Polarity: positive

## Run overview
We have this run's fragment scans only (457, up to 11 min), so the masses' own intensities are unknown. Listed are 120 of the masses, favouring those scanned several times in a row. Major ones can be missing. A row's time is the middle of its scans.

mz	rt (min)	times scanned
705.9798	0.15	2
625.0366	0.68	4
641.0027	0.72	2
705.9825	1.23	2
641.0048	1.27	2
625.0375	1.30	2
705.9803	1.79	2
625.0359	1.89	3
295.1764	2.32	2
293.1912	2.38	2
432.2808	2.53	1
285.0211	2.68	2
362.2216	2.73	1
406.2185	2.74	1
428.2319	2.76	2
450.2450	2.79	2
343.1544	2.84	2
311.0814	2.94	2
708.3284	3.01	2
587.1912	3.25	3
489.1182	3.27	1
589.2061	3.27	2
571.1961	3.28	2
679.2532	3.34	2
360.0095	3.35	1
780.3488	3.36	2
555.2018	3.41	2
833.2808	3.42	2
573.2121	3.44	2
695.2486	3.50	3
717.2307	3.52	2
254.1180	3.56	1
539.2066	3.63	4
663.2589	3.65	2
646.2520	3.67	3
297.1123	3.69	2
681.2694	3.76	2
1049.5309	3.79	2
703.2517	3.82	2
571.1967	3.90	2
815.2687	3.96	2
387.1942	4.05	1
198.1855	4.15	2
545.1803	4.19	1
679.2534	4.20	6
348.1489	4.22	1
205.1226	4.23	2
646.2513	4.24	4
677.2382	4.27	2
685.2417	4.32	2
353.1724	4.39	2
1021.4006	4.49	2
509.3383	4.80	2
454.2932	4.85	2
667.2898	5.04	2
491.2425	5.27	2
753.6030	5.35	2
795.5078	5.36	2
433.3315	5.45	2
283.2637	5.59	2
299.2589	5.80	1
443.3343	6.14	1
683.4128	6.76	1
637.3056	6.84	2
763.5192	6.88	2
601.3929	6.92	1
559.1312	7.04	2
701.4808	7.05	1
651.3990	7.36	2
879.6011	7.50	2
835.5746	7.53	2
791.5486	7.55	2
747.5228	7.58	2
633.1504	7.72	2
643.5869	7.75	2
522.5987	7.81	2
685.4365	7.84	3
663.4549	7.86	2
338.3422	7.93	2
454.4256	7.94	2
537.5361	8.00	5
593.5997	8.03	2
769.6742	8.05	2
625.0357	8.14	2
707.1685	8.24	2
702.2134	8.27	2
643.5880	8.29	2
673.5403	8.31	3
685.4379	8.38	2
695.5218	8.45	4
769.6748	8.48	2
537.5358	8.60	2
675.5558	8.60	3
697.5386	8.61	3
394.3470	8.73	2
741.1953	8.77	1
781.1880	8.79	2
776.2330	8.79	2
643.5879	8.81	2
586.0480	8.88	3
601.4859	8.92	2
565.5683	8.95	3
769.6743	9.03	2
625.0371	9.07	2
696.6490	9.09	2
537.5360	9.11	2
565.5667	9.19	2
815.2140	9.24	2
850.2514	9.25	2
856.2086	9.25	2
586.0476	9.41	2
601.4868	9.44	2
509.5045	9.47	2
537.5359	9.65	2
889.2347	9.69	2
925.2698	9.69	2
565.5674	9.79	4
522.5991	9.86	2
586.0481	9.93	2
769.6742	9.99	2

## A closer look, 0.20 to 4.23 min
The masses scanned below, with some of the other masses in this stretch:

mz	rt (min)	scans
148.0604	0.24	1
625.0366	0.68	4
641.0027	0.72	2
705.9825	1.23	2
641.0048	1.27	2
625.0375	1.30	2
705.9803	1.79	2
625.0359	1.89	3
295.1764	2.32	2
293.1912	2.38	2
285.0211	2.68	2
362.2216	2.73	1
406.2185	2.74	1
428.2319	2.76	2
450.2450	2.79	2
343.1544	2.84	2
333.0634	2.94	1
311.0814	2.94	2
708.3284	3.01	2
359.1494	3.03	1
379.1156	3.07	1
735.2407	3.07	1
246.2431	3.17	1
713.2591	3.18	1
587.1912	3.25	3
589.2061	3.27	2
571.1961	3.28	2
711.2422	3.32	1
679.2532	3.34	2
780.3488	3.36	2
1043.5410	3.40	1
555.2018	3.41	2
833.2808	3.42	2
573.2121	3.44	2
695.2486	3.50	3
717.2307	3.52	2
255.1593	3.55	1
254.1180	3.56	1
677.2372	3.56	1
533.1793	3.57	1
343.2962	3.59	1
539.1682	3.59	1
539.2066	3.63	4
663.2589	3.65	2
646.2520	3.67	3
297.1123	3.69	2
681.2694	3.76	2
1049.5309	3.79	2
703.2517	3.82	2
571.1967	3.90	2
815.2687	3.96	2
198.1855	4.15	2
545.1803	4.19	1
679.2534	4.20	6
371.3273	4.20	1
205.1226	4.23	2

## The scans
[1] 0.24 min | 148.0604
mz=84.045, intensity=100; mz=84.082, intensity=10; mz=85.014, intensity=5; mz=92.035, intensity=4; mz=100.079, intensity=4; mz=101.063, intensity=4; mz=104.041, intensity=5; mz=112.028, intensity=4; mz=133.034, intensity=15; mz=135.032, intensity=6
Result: [M+H]+ of C5H9NO4; a weak lead is glutamic acid, NC(CCC(=O)O)C(=O)O or something close to it. Class: Carboxylic acids and derivatives.
Peaks:
  84.045 = C4H6NO+ (loss of CH2O2 + H2O)
Structure candidates for C5H9NO4 [M+H]+, most likely first:
  glutamic acid, NC(CCC(=O)O)C(=O)O, p=33%
  4-Hydroxyglutamate semialdehyde, NC(CC(O)C=O)C(=O)O, p=6%
  other, p=61%

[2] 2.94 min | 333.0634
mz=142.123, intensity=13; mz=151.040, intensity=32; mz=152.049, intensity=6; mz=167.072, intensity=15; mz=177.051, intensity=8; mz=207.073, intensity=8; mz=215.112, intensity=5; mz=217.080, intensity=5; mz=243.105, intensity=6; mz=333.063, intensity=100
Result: Tentative composition C12H14N4NaO4S+. A better scan would help confirm this.

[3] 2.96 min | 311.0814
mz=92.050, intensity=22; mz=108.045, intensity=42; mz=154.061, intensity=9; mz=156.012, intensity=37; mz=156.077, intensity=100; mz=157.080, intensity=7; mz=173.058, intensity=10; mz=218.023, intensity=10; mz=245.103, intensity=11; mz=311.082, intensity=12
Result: [M+H]+ of C12H14N4O4S, probably Sulfadimethoxine, COc1cc(NS(=O)(=O)c2ccc(N)cc2)nc(OC)n1. Class: Benzene and substituted derivatives.
Peaks:
  92.050 = C6H6N+ from *c1ccc(N)cc1
  108.045 = C6H6NO+
  154.061 = C6H8N3O2+ from *Nc1cc(OC)nc(OC)n1
  156.012 = C6H6NO2S+ from *S(=O)(=O)c1ccc(N)cc1
  156.077 = C6H10N3O2+ from *Nc1cc(OC)nc(OC)n1
  173.058 = C9H7N3O+•
  218.023 = C6H8N3O4S+ from *S(=O)(=O)Nc1cc(OC)nc(OC)n1
  245.103 = C12H13N4O2+ (loss of H2O2S)
  311.082 = C12H15N4O4S+ (precursor)
Structure candidates for C12H14N4O4S [M+H]+, most likely first:
  Sulfadimethoxine, COc1cc(NS(=O)(=O)c2ccc(N)cc2)nc(OC)n1, p=79%
  sulphamoprine, COc1cc(OC)nc(NS(=O)(=O)c2ccc(N)cc2)n1, p=9%
  Sulfadoxine, COc1ncnc(NS(=O)(=O)c2ccc(N)cc2)c1OC, p=5%
  other, p=7%

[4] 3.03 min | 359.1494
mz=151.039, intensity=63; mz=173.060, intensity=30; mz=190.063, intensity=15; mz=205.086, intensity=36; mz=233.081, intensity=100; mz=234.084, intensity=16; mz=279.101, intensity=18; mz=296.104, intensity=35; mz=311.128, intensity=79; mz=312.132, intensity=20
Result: Likely formula C20H22O6 ([M+H]+, ion C20H23O6+).
Peaks:
  151.039 = C8H7O3+
  173.060 = C11H9O2+
  190.063 = C11H10O3+•
  205.086 = C12H13O3+
  233.081 = C13H13O4+
  296.104 = C18H16O4+•
  311.128 = C19H19O4+ (loss of CH4O2)
Structure candidates for C20H22O6 [M+H]+, most likely first:
  pinoresinol, COc1cc(C2OCC3C(c4ccc(O)c(OC)c4)OCC23)ccc1O, p=13%
  COc1cc(C(=O)C2COC(c3ccc(O)c(OC)c3)C2C)ccc1O, p=7%
  other, p=80%

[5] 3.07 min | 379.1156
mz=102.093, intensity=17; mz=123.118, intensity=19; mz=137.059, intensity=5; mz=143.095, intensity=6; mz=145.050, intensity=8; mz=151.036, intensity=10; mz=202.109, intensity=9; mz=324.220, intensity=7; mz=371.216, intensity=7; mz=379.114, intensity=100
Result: Tentative composition C20H20NaO6+. A better scan would help confirm this.

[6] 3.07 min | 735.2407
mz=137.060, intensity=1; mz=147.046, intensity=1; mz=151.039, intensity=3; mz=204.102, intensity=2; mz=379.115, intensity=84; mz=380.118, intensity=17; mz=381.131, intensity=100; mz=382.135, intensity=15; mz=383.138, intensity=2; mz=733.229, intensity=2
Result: Tentative composition C40H40NaO12+.
Peaks:
  379.115 = C20H20NaO6+
  381.131 = C20H22NaO6+

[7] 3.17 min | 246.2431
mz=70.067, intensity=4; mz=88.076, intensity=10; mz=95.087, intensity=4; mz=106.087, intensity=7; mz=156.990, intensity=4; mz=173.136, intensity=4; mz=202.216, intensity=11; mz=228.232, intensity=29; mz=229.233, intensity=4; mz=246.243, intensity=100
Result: Composition C14H32NO2+; not identified further. A better scan would help confirm this.
Peaks:
  88.076 = C4H10NO+
  106.087 = C4H12NO2+
  228.232 = C14H30NO+ (loss of H2O)
  246.243 = C14H32NO2+ (precursor)
Structure candidates, most likely first:
  2-[decyl(2-hydroxyethyl)amino]ethanol, CCCCCCCCCCN(CCO)CCO as [M+H]+, p=9%
  Myristic acid, CCCCCCCCCCCCCC(=O)O as [M+NH4]+, p=6%
  other, p=85%

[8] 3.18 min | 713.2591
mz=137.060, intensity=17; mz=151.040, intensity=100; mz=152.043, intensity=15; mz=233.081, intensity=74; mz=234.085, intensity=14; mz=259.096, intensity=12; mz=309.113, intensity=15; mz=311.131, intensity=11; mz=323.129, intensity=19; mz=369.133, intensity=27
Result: Tentative composition C40H41O12+.
Peaks:
  137.060 = C8H9O2+
  151.040 = C8H7O3+
  233.081 = C13H13O4+
  309.113 = C19H17O4+
  323.129 = C20H19O4+
  369.133 = C21H21O6+

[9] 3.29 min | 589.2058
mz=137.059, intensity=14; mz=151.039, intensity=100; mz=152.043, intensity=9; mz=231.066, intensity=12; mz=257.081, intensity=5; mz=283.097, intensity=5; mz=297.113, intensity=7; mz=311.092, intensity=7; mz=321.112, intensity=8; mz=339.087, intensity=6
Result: Not annotated.

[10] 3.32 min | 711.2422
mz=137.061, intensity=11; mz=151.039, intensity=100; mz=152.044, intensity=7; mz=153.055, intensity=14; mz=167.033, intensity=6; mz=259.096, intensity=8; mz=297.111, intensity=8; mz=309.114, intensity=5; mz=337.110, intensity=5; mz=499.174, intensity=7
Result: Tentative composition C40H39O12+.
Peaks:
  137.061 = C8H9O2+
  151.039 = C8H7O3+
  153.055 = C8H9O3+
  167.033 = C8H7O4+
  259.096 = C15H15O4+
  309.114 = C19H17O4+
  499.174 = C30H27O7+

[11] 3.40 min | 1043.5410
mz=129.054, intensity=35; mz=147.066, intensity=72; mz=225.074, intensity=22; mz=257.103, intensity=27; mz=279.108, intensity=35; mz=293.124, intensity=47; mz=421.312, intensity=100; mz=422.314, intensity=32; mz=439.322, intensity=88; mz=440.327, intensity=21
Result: [M+H]+ of C52H82O21; a weak lead is Ciwujianoside C1, C=C1CCC2(C(=O)OC3OC(COC4OC(CO)C(OC5OC(C)C(O)C(O)C5O)C(O)C4O)C(O)C(O)C3O)CCC3(C)C(=CCC4C5(C)CCC(OC6OCC(O)C(O)C6O)C(C)(C)C5CCC43C)C2C1 or something close to it.
Peaks:
  147.066 = C6H11O4+
  257.103 = C12H17O6+
  279.108 = C11H19O8+
  293.124 = C12H21O8+
  421.312 = C29H41O2+
  439.322 = C29H43O3+

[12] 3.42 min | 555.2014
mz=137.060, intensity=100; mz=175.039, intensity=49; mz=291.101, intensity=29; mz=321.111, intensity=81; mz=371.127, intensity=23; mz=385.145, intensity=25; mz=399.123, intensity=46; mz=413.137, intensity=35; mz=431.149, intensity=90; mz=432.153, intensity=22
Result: Tentative composition C33H31O8+. Another ion of the same compound would help confirm this.
Peaks:
  137.060 = C8H9O2+
  175.039 = C10H7O3+
  291.101 = C19H15O3+
  385.145 = C25H21O4+
  399.123 = C25H19O5+
  431.149 = C26H23O6+

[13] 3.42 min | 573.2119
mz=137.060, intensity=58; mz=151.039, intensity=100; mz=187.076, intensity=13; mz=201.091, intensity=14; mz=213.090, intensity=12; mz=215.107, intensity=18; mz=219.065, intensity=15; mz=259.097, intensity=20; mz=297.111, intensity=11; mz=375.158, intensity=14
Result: Tentative composition C33H33O9+.
Peaks:
  137.060 = C8H9O2+
  151.039 = C8H7O3+
  187.076 = C12H11O2+
  201.091 = C13H13O2+
  215.107 = C14H15O2+
  219.065 = C12H11O4+
  259.097 = C15H15O4+

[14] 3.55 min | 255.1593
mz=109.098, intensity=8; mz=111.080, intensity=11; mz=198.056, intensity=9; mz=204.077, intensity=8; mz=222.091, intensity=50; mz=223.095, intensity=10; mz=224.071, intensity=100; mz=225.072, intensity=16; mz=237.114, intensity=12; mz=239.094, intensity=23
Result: Composition C14H23O4+; not identified further. A better scan would help confirm this. Some main peaks are unassigned, so the spectrum may be mixed.

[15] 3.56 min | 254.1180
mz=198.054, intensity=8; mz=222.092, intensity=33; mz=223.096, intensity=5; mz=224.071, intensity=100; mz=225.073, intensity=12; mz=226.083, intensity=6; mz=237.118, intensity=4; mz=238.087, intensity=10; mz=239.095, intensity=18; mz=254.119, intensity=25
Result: Losses from the precursor: CH4O to 222.092. Candidate ion formulas, none certain: C16H16NO2+, score 0.95. If right, neutral C16H15NO2, [M+H]+. Under C16H16NO2+: assigned ions: 238.087 C15H12NO2+, 224.071 C14H10NO2+, 222.092 C15H12NO+.

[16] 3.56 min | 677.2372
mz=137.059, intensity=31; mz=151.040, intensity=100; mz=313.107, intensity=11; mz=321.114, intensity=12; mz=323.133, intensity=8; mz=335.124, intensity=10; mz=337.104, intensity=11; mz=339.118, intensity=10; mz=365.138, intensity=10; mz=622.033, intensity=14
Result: Tentative composition C40H37O10+. Another ion of the same compound would help confirm this.
Peaks:
  137.059 = C8H9O2+
  151.040 = C8H7O3+
  313.107 = C18H17O5+
  339.118 = C27H15+
  365.138 = C22H21O5+

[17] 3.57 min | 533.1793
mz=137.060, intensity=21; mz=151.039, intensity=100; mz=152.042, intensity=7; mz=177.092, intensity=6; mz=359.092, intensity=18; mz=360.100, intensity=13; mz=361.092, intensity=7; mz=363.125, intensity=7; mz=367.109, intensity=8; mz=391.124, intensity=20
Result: Fragments with one fitting formula: 137.060 C8H9O2+.

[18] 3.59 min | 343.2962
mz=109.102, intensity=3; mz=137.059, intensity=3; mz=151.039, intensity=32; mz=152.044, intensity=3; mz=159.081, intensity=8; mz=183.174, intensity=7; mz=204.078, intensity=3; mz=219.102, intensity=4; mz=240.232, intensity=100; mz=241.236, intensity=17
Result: Composition C19H39N2O3+; not identified further. Class: Carboxylic acids and derivatives. A better scan would help confirm this.
Peaks:
  159.081 = C11H11O+
  183.174 = C12H23O+
  240.232 = C15H30NO+

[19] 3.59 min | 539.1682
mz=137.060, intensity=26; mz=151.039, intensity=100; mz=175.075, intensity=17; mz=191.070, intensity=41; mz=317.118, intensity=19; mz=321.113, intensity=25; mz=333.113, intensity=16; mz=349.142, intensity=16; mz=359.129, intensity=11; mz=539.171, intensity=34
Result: Fragments with one fitting formula: 137.060 C8H9O2+.

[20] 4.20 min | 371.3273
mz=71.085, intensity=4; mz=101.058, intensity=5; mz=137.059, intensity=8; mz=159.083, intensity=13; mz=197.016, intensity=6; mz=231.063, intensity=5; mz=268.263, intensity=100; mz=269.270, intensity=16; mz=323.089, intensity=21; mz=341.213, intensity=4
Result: Tentative composition C21H43N2O3+.
Peaks:
  137.059 = C8H9O2+
  268.263 = C17H34NO+

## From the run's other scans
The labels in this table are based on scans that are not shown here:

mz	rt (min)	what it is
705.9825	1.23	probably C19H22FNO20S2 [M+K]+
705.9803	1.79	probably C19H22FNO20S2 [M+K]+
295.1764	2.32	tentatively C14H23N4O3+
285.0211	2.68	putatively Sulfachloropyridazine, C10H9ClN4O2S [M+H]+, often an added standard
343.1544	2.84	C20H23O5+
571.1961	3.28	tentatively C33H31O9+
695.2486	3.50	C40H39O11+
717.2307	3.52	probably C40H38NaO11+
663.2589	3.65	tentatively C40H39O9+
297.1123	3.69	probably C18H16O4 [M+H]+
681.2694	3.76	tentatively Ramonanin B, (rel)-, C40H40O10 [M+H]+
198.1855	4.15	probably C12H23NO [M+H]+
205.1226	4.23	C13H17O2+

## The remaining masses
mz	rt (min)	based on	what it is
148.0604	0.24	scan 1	tentatively glutamic acid or an isomer, C5H9NO4 [M+H]+
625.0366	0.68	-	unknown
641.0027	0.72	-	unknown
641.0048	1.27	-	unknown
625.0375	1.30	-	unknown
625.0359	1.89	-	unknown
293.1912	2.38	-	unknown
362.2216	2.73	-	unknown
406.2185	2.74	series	likely an ethoxylated polymer, in a series 44.026 Da apart in neutral mass
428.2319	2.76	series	likely an ethoxylated polymer, in a series 44.026 Da apart in neutral mass
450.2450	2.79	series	likely an ethoxylated polymer, in a series 44.026 Da apart in neutral mass
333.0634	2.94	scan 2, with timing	probably [M+Na]+ of the molecule that gives 311.0814 (likely Sulfadimethoxine), often an added standard
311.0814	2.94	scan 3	likely Sulfadimethoxine, C12H14N4O4S [M+H]+, often an added standard
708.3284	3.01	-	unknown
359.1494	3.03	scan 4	probably C20H22O6 [M+H]+
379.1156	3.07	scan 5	tentatively C20H20NaO6+
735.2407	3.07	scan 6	tentatively C40H40NaO12+
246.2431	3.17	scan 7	probably C14H32NO2+
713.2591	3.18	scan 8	tentatively C40H41O12+
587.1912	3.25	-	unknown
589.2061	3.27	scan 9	unknown
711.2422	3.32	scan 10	tentatively C40H39O12+
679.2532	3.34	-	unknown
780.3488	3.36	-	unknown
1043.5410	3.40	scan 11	tentatively Ciwujianoside C1 or an isomer, C52H82O21 [M+H]+
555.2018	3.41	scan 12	tentatively C33H31O8+
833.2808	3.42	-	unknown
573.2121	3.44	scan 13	tentatively C33H33O9+
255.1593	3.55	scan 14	probably C14H23O4+ (the spectrum may be mixed)
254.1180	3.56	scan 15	unknown
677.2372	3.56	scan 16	tentatively C40H37O10+
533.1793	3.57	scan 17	unknown
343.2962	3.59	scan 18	probably C19H39N2O3+
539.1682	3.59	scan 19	unknown
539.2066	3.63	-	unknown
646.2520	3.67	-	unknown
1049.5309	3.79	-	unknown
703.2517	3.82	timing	probably [M+Na]+ of the molecule that gives 681.2694 (tentatively Ramonanin B, (rel)-)
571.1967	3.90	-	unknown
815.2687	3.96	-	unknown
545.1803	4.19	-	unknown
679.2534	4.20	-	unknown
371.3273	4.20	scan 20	tentatively C21H43N2O3+

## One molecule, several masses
- At 2.94 min, 2 masses probably come from one molecule, likely Sulfadimethoxine (C12H14N4O4S), often an added standard: 311.0814 [M+H]+ and 333.0634 [M+Na]+.
- At 3.76 min, 2 masses probably come from one molecule, tentatively Ramonanin B, (rel)- (C40H40O10): 681.2694 [M+H]+ and 703.2517 [M+Na]+.